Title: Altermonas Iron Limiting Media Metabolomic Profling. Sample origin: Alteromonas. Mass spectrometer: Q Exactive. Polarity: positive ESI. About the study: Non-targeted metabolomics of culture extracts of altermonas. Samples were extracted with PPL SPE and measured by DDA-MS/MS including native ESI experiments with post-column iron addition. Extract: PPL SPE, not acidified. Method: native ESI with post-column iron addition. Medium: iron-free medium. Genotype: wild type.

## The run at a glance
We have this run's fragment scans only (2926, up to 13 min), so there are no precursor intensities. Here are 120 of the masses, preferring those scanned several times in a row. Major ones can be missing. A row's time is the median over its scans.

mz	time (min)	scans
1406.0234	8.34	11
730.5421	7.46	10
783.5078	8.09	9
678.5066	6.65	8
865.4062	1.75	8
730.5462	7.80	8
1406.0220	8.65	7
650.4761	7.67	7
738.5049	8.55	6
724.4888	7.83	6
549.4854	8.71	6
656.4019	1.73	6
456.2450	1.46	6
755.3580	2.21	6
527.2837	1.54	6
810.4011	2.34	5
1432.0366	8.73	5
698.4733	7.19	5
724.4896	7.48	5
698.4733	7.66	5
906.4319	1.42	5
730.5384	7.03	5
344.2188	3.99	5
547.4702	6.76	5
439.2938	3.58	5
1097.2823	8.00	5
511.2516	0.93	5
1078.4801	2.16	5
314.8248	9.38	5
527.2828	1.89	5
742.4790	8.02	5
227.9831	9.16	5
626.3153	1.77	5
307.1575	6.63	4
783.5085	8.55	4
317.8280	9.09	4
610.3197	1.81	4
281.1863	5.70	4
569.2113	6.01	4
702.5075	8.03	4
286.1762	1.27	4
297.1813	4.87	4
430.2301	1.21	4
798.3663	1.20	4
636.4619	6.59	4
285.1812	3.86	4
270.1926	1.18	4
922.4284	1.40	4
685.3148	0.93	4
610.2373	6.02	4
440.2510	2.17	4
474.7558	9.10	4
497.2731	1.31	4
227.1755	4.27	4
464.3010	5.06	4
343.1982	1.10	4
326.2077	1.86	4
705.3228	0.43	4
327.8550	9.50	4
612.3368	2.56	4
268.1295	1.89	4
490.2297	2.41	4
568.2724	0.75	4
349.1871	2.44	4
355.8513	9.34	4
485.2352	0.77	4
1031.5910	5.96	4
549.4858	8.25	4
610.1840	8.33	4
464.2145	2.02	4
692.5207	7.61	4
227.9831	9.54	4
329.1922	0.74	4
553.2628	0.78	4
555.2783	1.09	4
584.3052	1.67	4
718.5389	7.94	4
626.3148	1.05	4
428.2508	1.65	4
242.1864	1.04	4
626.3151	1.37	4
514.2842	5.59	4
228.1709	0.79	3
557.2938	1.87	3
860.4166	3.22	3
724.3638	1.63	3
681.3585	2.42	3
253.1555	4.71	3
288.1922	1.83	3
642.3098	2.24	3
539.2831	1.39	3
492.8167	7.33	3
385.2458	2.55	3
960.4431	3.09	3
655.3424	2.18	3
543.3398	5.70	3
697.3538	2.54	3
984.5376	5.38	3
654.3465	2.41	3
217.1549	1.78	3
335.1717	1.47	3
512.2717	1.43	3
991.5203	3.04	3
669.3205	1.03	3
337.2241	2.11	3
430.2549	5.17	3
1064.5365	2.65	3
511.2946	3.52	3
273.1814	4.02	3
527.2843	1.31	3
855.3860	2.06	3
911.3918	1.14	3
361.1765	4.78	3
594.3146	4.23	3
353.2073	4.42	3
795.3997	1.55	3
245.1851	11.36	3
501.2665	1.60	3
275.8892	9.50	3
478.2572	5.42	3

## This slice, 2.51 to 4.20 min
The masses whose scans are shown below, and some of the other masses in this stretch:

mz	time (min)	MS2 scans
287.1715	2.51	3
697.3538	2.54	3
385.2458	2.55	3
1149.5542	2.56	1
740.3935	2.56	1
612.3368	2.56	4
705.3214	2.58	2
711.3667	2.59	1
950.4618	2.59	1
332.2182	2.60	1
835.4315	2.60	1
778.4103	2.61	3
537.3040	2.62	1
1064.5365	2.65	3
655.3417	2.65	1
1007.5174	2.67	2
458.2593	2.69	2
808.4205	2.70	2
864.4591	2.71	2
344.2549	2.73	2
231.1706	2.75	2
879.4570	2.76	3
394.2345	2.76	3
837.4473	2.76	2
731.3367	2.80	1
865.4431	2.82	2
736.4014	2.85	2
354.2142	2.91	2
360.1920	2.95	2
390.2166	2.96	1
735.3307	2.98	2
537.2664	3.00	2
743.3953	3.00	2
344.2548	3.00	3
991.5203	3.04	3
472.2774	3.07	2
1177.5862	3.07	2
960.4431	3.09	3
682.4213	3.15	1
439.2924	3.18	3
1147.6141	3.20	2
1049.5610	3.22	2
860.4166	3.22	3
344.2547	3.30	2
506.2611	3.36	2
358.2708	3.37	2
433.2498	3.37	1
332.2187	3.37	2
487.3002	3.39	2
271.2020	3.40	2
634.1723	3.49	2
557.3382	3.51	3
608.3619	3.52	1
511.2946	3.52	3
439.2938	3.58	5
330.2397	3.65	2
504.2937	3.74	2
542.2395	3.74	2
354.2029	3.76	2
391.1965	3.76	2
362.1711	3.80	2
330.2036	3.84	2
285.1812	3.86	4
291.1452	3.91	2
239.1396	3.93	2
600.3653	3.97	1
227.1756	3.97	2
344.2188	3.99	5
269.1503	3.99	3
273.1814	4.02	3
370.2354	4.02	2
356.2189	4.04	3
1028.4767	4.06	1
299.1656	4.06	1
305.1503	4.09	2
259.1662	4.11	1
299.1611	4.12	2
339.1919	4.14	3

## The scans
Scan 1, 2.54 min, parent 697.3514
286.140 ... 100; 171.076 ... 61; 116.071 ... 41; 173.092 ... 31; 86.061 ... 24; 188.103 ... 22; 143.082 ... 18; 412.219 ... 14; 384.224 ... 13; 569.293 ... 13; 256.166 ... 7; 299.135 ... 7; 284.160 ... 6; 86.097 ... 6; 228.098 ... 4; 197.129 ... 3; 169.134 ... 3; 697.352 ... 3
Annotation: Tentatively CC(C)CC(NC(=O)CNC(=O)C1CC(O)CN1C(=O)C(C)NC(=O)CN)C(=O)N1CC(O)CC1C(=O)NCC(=O)N1CCCC1C(=O)O or a related isomer (C30H48N8O11, [M+H]+).
Possible structures for C30H48N8O11 [M+H]+ (probability): 0.11 CC(C)CC(NC(=O)CNC(=O)C1CC(O)CN1C(=O)C(C)NC(=O)CN)C(=O)N1CC(O)CC1C(=O)NCC(=O)N1CCCC1C(=O)O; 0.89 none of these
Fragment ions: 86.061: C4H8NO+; 86.097: C5H12N+; 116.071: C5H10NO2+; 143.082: C6H11N2O2+; 171.076: C7H11N2O3+; 173.092: C7H13N2O3+; 188.103: C7H14N3O3+; 256.166: C12H22N3O3+; 284.160: C13H22N3O4+; 286.140: C12H20N3O5+; 569.293: C25H41N6O9+ (loss of C5H8N2O2); 697.352: C30H49N8O11+ (precursor)

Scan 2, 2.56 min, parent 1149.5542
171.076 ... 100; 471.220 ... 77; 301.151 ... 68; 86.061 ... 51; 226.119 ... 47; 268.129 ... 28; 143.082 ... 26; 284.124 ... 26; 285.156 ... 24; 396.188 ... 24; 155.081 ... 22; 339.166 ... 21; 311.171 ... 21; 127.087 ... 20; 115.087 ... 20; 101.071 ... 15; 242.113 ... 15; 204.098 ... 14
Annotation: Low-mass fragments fit 171.076 C7H11N2O3+, 155.081 C7H11N2O2+, 143.082 C6H11N2O2+, 127.087 C6H11N2O+, 115.087 C5H11N2O+, 101.071 C4H9N2O+, 86.061 C4H8NO+.

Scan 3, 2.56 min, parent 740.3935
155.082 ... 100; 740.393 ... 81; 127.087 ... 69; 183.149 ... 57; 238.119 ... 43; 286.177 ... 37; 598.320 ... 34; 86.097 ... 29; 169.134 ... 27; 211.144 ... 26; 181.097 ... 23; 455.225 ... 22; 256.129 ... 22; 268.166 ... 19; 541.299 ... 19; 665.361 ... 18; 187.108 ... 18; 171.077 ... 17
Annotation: Mass differences fit C2H5NO2 to 665.361. Low-mass fragments fit 171.077 C7H11N2O3+, 169.134 C9H17N2O+, 155.082 C7H11N2O2+, 127.087 C6H11N2O+, 86.097 C5H12N+. Commonly read as 86.097 (leucine or isoleucine immonium), though other structures fit.

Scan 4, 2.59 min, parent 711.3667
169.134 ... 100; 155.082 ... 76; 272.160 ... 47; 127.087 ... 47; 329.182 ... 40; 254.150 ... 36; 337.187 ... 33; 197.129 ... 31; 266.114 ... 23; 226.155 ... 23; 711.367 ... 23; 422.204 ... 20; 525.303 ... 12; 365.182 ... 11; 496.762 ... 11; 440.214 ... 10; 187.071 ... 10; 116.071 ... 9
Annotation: Likely formula C31H50N8O11 ([M+H]+, ion C31H51N8O11+).
Fragment ions: 116.071: C5H10NO2+; 127.087: C6H11N2O+; 155.082: C7H11N2O2+; 169.134: C9H17N2O+; 187.071: C7H11N2O4+; 197.129: C10H17N2O2+; 226.155: C11H20N3O2+; 254.150: C12H20N3O3+; 266.114: C12H16N3O4+; 272.160: C12H22N3O4+; 711.367: C31H51N8O11+ (precursor)

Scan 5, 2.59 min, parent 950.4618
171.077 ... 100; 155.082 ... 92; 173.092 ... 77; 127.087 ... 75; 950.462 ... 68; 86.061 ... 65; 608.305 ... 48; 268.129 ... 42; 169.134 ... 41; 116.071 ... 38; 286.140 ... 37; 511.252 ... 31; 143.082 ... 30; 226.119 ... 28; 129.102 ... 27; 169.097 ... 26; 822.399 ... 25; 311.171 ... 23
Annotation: Tentative composition C41H64N11O15+. Another ion of the same compound would help confirm this.
Fragment ions: 86.061: C4H8NO+; 116.071: C5H10NO2+; 127.087: C6H11N2O+; 129.102: C6H13N2O+; 143.082: C6H11N2O2+; 155.082: C7H11N2O2+; 169.097: C8H13N2O2+; 169.134: C9H17N2O+; 171.077: C7H11N2O3+; 173.092: C7H13N2O3+; 226.119: C10H16N3O3+; 268.129: C12H18N3O4+; 286.140: C12H20N3O5+; 950.462: C41H64N11O15+ (precursor)

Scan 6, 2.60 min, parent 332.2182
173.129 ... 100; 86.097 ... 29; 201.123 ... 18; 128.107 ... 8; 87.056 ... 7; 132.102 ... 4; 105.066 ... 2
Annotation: Likely formula C15H29N3O5 ([M+H]+, ion C15H30N3O5+). Class: Carboxylic acids and derivatives.
Possible structures for C15H29N3O5 [M+H]+ (probability): 0.16 Ser-Ile-Ile, CCC(C)C(NC(=O)C(NC(=O)C(N)CO)C(C)CC)C(=O)O; 0.10 Ser-Ile-Leu, CCC(C)C(NC(=O)C(N)CO)C(=O)NC(CC(C)C)C(=O)O; 0.04 Ser-Leu-Leu, CC(C)CC(NC(=O)C(CC(C)C)NC(=O)C(N)CO)C(=O)O; 0.04 Ser-Leu-Ile, CCC(C)C(NC(=O)C(CC(C)C)NC(=O)C(N)CO)C(=O)O; 0.66 none of these
Fragment ions: 86.097: C5H12N+; 87.056: C3H7N2O+; 128.107: C7H14NO+; 132.102: C6H14NO2+; 173.129: C8H17N2O2+ (loss of C7H13NO3); 201.123: C9H17N2O3+ (loss of C6H13NO2)

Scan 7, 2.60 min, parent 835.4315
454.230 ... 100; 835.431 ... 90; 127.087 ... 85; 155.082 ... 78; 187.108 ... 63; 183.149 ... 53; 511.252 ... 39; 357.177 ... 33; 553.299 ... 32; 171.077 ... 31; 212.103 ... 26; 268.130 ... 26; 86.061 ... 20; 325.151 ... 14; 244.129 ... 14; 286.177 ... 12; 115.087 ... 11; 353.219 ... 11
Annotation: Tentative composition C37H59N10O12+.
Fragment ions: 86.061: C4H8NO+; 115.087: C5H11N2O+; 127.087: C6H11N2O+; 155.082: C7H11N2O2+; 171.077: C7H11N2O3+; 183.149: C10H19N2O+; 187.108: C8H15N2O3+; 212.103: C9H14N3O3+; 244.129: C10H18N3O4+; 268.130: C12H18N3O4+; 286.177: C13H24N3O4+; 835.431: C37H59N10O12+ (precursor)

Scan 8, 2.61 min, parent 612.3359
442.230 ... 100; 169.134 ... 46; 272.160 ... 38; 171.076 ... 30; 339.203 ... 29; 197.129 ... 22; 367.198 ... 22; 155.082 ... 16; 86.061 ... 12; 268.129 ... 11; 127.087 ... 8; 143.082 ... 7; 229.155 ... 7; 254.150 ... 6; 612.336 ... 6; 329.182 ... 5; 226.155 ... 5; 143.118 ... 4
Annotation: Likely formula C27H45N7O9 ([M+H]+, ion C27H46N7O9+). Class: Polypeptides. This scan alone may not settle the call.
Fragment ions: 86.061: C4H8NO+; 127.087: C6H11N2O+; 143.082: C6H11N2O2+; 143.118: C7H15N2O+; 155.082: C7H11N2O2+; 169.134: C9H17N2O+; 171.076: C7H11N2O3+; 197.129: C10H17N2O2+; 226.155: C11H20N3O2+; 229.155: C11H21N2O3+; 254.150: C12H20N3O3+; 268.129: C12H18N3O4+; 272.160: C12H22N3O4+; 442.230: C19H32N5O7+ (loss of C8H14N2O2); 612.336: C27H46N7O9+ (precursor)

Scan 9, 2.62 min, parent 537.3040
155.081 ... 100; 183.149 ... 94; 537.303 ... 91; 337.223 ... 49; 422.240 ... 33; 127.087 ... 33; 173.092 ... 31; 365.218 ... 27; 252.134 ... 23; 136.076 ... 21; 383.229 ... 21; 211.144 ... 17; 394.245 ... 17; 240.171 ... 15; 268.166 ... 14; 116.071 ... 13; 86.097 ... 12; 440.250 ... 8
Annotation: Tentatively CCC(C)C(NC(=O)C1CCCN1C(=O)CNC(=O)C1CCCN1)C(=O)NCC(=O)N1CCCC1C(=O)O or a related isomer (C25H40N6O7, [M+H]+). Class: Polypeptides.
Possible structures for C25H40N6O7 [M+H]+ (probability): 0.29 CCC(C)C(NC(=O)C1CCCN1C(=O)CNC(=O)C1CCCN1)C(=O)NCC(=O)N1CCCC1C(=O)O; 0.07 CC(C)CC(NC(=O)C1CCCN1C(=O)CNC(=O)C1CCCN1)C(=O)NCC(=O)N1CCCC1C(=O)O (in silico); 0.64 none of these
Fragment ions: 86.097: C5H12N+; 116.071: C5H10NO2+; 127.087: C6H11N2O+; 136.076: C8H10NO+; 155.081: C7H11N2O2+; 173.092: C7H13N2O3+; 183.149: C10H19N2O+; 211.144: C11H19N2O2+; 240.171: C12H22N3O2+; 252.134: C12H18N3O3+; 268.166: C13H22N3O3+; 365.218: C18H29N4O4+ (loss of C7H12N2O3); 383.229: C18H31N4O5+ (loss of C7H10N2O2); 394.245: C19H32N5O4+ (loss of C6H9NO3); 422.240: C20H32N5O5+ (loss of C5H9NO2); 440.250: C20H34N5O6+ (loss of C5H7NO); 537.303: C25H41N6O7+ (precursor)

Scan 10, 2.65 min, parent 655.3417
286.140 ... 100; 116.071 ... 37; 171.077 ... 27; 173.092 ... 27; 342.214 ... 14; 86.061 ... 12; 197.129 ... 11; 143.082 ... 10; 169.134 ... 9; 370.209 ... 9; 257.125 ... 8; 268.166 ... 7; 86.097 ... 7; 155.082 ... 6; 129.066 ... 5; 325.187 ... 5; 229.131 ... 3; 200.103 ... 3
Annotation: Likely formula C28H46N8O10 ([M+H]+, ion C28H47N8O10+).
Fragment ions: 86.061: C4H8NO+; 86.097: C5H12N+; 116.071: C5H10NO2+; 129.066: C5H9N2O2+; 143.082: C6H11N2O2+; 155.082: C7H11N2O2+; 169.134: C9H17N2O+; 171.077: C7H11N2O3+; 173.092: C7H13N2O3+; 197.129: C10H17N2O2+; 257.125: C10H17N4O4+; 268.166: C13H22N3O3+; 286.140: C12H20N3O5+; 370.209: C16H28N5O5+

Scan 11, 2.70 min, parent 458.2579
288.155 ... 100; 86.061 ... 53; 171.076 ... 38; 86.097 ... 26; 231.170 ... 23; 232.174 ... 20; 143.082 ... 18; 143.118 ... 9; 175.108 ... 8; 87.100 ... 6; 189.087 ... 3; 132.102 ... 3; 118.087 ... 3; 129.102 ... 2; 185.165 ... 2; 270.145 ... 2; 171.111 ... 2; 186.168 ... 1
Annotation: Low-mass fragments fit 171.076 C7H11N2O3+, 143.118 C7H15N2O+, 143.082 C6H11N2O2+, 86.097 C5H12N+, 86.061 C4H8NO+. Commonly read as 86.097 (leucine or isoleucine immonium), though other structures fit.

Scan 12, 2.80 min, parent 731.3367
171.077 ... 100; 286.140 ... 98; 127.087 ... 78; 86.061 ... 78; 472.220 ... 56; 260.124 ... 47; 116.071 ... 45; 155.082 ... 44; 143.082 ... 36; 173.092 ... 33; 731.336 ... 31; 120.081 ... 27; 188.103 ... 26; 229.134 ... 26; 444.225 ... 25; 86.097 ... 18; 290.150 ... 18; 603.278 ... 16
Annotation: Low-mass fragments fit 173.092 C7H13N2O3+, 171.077 C7H11N2O3+, 155.082 C7H11N2O2+, 143.082 C6H11N2O2+, 127.087 C6H11N2O+, 120.081 C8H10N+, 116.071 C5H10NO2+, 86.097 C5H12N+, 86.061 C4H8NO+. Commonly read as 120.081 (phenylalanine immonium), 86.097 (leucine or isoleucine immonium), though other structures fit.

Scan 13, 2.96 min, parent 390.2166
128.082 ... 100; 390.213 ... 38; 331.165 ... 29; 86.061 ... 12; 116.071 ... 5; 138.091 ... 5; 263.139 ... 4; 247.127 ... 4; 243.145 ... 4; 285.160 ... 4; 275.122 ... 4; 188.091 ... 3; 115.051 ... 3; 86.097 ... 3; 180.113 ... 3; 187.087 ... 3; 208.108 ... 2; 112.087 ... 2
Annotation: Low-mass fragments fit 138.091 C8H12NO+, 128.082 C5H10N3O+, 116.071 C5H10NO2+, 86.061 C4H8NO+.

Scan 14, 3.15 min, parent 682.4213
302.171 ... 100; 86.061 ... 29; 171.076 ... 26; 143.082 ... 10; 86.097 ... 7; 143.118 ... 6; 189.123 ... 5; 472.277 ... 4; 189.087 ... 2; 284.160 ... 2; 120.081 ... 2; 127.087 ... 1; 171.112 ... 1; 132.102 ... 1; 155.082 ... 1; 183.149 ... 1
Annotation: Low-mass fragments fit 171.076 C7H11N2O3+, 143.118 C7H15N2O+, 143.082 C6H11N2O2+, 86.097 C5H12N+, 86.061 C4H8NO+. Candidate ion formulas, none certain: C42H56N3O5+ 0.09.

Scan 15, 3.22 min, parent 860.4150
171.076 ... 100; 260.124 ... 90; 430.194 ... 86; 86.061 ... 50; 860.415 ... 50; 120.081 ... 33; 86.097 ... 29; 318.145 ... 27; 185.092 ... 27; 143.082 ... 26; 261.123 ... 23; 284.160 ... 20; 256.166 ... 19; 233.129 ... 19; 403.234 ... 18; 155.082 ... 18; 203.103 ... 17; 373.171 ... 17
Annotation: Tentative composition C39H58N9O13+. This scan alone may not settle the call.
Fragment ions: 86.061: C4H8NO+; 86.097: C5H12N+; 120.081: C8H10N+; 143.082: C6H11N2O2+; 155.082: C7H11N2O2+; 171.076: C7H11N2O3+; 185.092: C8H13N2O3+; 203.103: C8H15N2O4+; 233.129: C13H17N2O2+; 256.166: C12H22N3O3+; 260.124: C10H18N3O5+; 261.123: C14H17N2O3+; 284.160: C13H22N3O4+; 318.145: C16H20N3O4+; 860.415: C39H58N9O13+ (precursor)

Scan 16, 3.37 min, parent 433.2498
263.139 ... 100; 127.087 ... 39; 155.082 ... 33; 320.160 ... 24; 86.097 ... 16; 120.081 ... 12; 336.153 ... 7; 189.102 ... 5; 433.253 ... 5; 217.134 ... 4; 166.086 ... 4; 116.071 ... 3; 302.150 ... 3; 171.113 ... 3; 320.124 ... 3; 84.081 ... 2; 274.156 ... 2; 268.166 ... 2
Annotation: Candidate ion formulas, none certain: C27H33N2O3+ 0.79. Top candidate: [M+H]+ of C27H32N2O3. If C27H33N2O3+: fragments: 263.139 C14H19N2O3+, 217.134 C13H17N2O+, 189.102 C11H13N2O+, 155.082 C7H11N2O2+, 127.087 C6H11N2O+, 120.081 C8H10N+, 86.097 C5H12N+.

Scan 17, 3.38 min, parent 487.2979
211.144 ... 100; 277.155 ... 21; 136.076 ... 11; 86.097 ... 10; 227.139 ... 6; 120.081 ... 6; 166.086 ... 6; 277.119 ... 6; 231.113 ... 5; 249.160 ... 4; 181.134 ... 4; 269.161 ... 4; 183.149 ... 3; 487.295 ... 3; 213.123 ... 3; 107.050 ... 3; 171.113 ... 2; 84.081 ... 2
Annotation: Low-mass fragments fit 136.076 C8H10NO+, 120.081 C8H10N+, 86.097 C5H12N+.

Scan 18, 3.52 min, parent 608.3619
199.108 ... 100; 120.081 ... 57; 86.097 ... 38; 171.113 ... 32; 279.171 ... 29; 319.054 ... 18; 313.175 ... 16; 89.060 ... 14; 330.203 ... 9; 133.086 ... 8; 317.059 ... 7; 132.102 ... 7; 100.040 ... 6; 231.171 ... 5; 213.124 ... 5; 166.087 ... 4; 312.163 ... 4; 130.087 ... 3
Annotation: Low-mass fragments fit 171.113 C8H15N2O2+, 133.086 C6H13O3+, 132.102 C6H14NO2+, 120.081 C8H10N+, 100.040 C4H6NO2+, 89.060 C4H9O2+, 86.097 C5H12N+. Commonly read as 120.081 (phenylalanine immonium), 86.097 (leucine or isoleucine immonium), though other structures fit.

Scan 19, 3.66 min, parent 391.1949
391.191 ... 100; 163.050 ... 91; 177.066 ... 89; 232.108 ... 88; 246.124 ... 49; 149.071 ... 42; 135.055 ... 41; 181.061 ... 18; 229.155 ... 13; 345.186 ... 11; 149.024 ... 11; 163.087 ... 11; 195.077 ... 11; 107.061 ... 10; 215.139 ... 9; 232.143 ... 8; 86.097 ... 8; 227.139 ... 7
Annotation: Low-mass fragments fit 107.061 C6H7N2+, 86.097 C5H12N+.

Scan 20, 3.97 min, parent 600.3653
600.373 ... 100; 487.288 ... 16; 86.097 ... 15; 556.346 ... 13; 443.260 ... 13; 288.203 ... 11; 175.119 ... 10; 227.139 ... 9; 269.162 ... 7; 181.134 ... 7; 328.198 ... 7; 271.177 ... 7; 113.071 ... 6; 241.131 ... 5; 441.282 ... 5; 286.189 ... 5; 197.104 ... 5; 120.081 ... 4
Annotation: Low-mass fragments fit 120.081 C8H10N+, 113.071 C5H9N2O+, 86.097 C5H12N+. Commonly read as 120.081 (phenylalanine immonium), 86.097 (leucine or isoleucine immonium), though other structures fit.

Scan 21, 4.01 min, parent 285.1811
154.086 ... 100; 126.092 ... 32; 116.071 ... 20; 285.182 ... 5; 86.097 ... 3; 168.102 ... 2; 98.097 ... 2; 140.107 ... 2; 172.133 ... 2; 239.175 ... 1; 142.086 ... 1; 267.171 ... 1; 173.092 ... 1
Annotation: Ion formula C14H25N2O4+; adduct and structure open. Class: Carboxylic acids and derivatives.
Fragment ions: 116.071: C5H10NO2+ (loss of C9H15NO2); 126.092: C7H12NO+ (loss of C7H13NO3); 154.086: C8H12NO2+ (loss of C6H13NO2); 285.182: C14H25N2O4+ (precursor)

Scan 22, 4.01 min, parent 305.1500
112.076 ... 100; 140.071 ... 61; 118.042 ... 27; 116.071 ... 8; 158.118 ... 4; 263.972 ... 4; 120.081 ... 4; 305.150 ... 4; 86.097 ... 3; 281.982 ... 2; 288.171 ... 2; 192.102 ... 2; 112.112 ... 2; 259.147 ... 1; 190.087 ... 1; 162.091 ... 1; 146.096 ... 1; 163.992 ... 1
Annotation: Likely formula C16H20N2O4 ([M+H]+, ion C16H21N2O4+). Class: Carboxylic acids and derivatives.
Possible structures for C16H20N2O4 [M+H]+ (probability): 0.28 CC(=O)N1CCCC1C(=O)NC(Cc1ccccc1)C(=O)O; 0.06 CC(=O)NC(Cc1ccccc1)C(=O)N1CCCC1C(=O)O; 0.66 none of these
Fragment ions: 112.076: C6H10NO+ (loss of C10H11NO3); 116.071: C5H10NO2+ (loss of C11H11NO2); 118.042: C8H6O+•; 120.081: C8H10N+ (loss of C8H11NO4); 140.071: C7H10NO2+ (loss of C9H11NO2); 158.118: C8H16NO2+ (loss of C8H5NO2); 305.150: C16H21N2O4+ (precursor)

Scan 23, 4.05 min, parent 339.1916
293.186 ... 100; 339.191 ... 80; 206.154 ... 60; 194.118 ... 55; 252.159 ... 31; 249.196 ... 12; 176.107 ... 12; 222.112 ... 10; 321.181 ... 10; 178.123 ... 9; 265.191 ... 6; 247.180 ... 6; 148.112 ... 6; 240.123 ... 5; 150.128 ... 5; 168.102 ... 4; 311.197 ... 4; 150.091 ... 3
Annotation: Likely formula C17H26N2O5 ([M+H]+, ion C17H27N2O5+). Class: Carboxylic acids and derivatives.
Fragment ions: 148.112: C10H14N+ (loss of C7H13NO5); 150.128: C10H16N+ (loss of C7H11NO5); 168.102: C9H14NO2+ (loss of C8H13NO3); 176.107: C11H14NO+ (loss of C6H13NO4); 178.123: C11H16NO+ (loss of C6H11NO4); 194.118: C11H16NO2+ (loss of C6H11NO3); 206.154: C13H20NO+ (loss of C4H7NO4); 222.112: C12H16NO3+ (loss of C5H11NO2); 240.123: C12H18NO4+ (loss of C5H9NO); 247.180: C15H23N2O+ (loss of C2H4O4); 249.196: C15H25N2O+ (loss of C2H2O4); 252.159: C14H22NO3+ (loss of C3H5NO2); 265.191: C15H25N2O2+ (loss of C2H2O3); 293.186: C16H25N2O3+ (loss of CH2O2); 311.197: C16H27N2O4+ (loss of CO); 321.181: C17H25N2O4+ (loss of H2O); 339.191: C17H27N2O5+ (precursor)

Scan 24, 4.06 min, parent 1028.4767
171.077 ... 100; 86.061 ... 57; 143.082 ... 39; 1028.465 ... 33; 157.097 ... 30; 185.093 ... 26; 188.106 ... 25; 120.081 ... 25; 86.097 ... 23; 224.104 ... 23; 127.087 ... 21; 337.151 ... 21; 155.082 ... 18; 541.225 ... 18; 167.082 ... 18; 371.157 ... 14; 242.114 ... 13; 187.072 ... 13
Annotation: Low-mass fragments fit 171.077 C7H11N2O3+, 167.082 C8H11N2O2+, 157.097 C7H13N2O2+, 155.082 C7H11N2O2+, 143.082 C6H11N2O2+, 127.087 C6H11N2O+, 120.081 C8H10N+, 86.097 C5H12N+, 86.061 C4H8NO+. Commonly read as 120.081 (phenylalanine immonium), 86.097 (leucine or isoleucine immonium), though other structures fit.

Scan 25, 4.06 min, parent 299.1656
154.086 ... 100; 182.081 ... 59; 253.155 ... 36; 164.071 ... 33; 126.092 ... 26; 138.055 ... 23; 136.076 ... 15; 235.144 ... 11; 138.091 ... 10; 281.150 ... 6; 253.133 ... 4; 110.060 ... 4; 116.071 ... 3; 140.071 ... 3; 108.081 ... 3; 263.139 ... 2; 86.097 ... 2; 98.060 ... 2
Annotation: No confident match or formula.

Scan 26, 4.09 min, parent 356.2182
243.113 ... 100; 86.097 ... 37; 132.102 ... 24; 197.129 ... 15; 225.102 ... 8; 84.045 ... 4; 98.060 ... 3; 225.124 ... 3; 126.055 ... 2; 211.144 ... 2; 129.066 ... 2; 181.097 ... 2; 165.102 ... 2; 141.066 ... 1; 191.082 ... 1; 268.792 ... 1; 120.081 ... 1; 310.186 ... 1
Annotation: Tentative composition C17H30N3O5+. Another ion of the same compound would help confirm this.
Fragment ions: 86.097: C5H12N+; 132.102: C6H14NO2+; 197.129: C10H17N2O2+ (loss of C7H13NO3); 225.102: C14H13N2O+; 243.113: C14H15N2O2+

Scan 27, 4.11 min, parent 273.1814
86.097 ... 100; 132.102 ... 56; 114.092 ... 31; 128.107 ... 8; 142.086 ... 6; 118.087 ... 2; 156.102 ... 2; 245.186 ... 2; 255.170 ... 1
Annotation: Likely formula C13H24N2O4 ([M+H]+, ion C13H25N2O4+). Class: Carboxylic acids and derivatives.
Fragment ions: 86.097: C5H12N+ (loss of C8H13NO4); 114.092: C6H12NO+ (loss of C7H13NO3); 128.107: C7H14NO+ (loss of C6H11NO3); 132.102: C6H14NO2+ (loss of C7H11NO2); 142.086: C7H12NO2+ (loss of C6H13NO2)

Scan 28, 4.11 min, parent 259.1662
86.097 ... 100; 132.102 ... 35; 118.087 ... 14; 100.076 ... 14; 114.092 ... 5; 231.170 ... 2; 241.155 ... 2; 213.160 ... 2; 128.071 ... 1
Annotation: Likely formula C12H22N2O4 ([M+H]+, ion C12H23N2O4+). Class: Carboxylic acids and derivatives.
Fragment ions: 86.097: C5H12N+ (loss of C7H11NO4); 100.076: C5H10NO+ (loss of C7H13NO3); 114.092: C6H12NO+ (loss of C6H11NO3); 118.087: C5H12NO2+ (loss of C7H11NO2); 132.102: C6H14NO2+ (loss of C6H9NO2)

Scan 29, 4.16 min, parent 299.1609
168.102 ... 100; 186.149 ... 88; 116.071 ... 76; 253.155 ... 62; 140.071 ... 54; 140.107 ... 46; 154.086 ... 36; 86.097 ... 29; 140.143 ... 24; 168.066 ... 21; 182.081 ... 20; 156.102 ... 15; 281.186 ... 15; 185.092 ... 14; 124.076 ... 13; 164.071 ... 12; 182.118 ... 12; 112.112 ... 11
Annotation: Likely formula C14H22N2O5 ([M+H]+, ion C14H23N2O5+).
Fragment ions: 86.097: C5H12N+; 112.112: C7H14N+ (loss of C7H9NO5); 116.071: C5H10NO2+ (loss of C9H13NO3); 124.076: C7H10NO+ (loss of C7H13NO4); 140.071: C7H10NO2+ (loss of C7H13NO3); 140.107: C8H14NO+ (loss of C6H9NO4); 140.143: C9H18N+ (loss of C5H5NO5); 154.086: C8H12NO2+ (loss of C6H11NO3); 156.102: C8H14NO2+ (loss of C6H9NO3); 164.071: C9H10NO2+ (loss of C5H13NO3); 168.066: C8H10NO3+ (loss of C6H13NO2); 168.102: C9H14NO2+ (loss of C5H9NO3); 182.081: C9H12NO3+ (loss of C5H11NO2); 182.118: C10H16NO2+ (loss of C4H7NO3); 185.092: C8H13N2O3+ (loss of C6H10O2); 186.149: C10H20NO2+ (loss of C4H3NO3); 253.155: C13H21N2O3+ (loss of CH2O2)

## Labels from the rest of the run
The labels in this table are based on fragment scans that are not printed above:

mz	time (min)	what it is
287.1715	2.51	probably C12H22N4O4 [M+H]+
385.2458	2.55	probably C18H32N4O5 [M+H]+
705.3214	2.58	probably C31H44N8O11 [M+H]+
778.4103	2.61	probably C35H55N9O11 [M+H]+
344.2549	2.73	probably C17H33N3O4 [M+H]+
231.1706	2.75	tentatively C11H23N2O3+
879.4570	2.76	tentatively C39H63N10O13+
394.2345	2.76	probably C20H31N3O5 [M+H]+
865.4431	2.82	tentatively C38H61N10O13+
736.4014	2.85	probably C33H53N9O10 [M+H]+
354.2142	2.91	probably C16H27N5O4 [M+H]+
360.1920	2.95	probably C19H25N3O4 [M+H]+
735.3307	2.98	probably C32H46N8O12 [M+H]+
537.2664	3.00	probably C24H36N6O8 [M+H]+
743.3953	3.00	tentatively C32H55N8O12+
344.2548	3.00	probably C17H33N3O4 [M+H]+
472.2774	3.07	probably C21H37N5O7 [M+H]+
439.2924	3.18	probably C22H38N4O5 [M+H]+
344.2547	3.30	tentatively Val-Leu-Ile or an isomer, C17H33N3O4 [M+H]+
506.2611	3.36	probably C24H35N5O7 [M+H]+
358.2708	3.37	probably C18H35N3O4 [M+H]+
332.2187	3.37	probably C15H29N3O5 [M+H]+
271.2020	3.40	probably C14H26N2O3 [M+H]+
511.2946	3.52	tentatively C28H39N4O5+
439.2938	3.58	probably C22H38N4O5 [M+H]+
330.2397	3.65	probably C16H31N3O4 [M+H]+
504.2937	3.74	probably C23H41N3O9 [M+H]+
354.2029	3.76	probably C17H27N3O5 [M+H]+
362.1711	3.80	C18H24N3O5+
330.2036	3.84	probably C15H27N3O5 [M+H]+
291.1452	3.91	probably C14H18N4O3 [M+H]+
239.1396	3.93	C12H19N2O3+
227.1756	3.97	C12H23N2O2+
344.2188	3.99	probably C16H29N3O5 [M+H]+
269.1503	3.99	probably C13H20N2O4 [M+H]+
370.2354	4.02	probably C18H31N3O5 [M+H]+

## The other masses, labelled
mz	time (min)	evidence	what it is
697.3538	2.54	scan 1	tentatively CC(C)CC(NC(=O)CNC(=O)C1CC(O)CN1C(=O)C(C)NC(=O)CN)C(=O)N1CC(O)CC1C(=O)NCC(=O)N1CCCC1C(=O)O or an isomer, C30H48N8O11 [M+H]+
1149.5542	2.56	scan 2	unknown
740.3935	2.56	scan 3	unknown
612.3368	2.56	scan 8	probably C27H45N7O9 [M+H]+
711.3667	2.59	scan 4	probably C31H50N8O11 [M+H]+
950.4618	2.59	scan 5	tentatively C41H64N11O15+
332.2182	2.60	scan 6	probably C15H29N3O5 [M+H]+
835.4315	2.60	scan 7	tentatively C37H59N10O12+
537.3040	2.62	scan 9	tentatively CCC(C)C(NC(=O)C1CCCN1C(=O)CNC(=O)C1CCCN1)C(=O)NCC(=O)N1CCCC1C(=O)O or an isomer, C25H40N6O7 [M+H]+
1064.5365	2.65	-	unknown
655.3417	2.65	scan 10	probably C28H46N8O10 [M+H]+
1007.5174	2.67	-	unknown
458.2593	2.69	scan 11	unknown
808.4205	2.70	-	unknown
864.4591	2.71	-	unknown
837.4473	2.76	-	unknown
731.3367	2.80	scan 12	unknown
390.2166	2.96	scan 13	unknown
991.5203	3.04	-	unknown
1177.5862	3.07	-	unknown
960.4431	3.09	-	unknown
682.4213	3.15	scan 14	unknown
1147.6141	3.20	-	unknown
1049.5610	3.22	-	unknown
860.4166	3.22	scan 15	tentatively C39H58N9O13+
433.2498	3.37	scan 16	unknown
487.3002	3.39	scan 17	unknown
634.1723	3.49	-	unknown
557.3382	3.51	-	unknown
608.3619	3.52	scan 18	unknown
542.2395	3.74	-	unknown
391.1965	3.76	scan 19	unknown
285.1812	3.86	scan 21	C14H25N2O4+
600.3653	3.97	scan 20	unknown
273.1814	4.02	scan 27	probably C13H24N2O4 [M+H]+
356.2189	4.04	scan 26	tentatively C17H30N3O5+
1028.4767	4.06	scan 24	unknown
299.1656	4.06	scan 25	unknown
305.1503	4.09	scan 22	probably C16H20N2O4 [M+H]+
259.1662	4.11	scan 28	probably C12H22N2O4 [M+H]+
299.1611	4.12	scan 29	probably C14H22N2O5 [M+H]+
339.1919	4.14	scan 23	probably C17H26N2O5 [M+H]+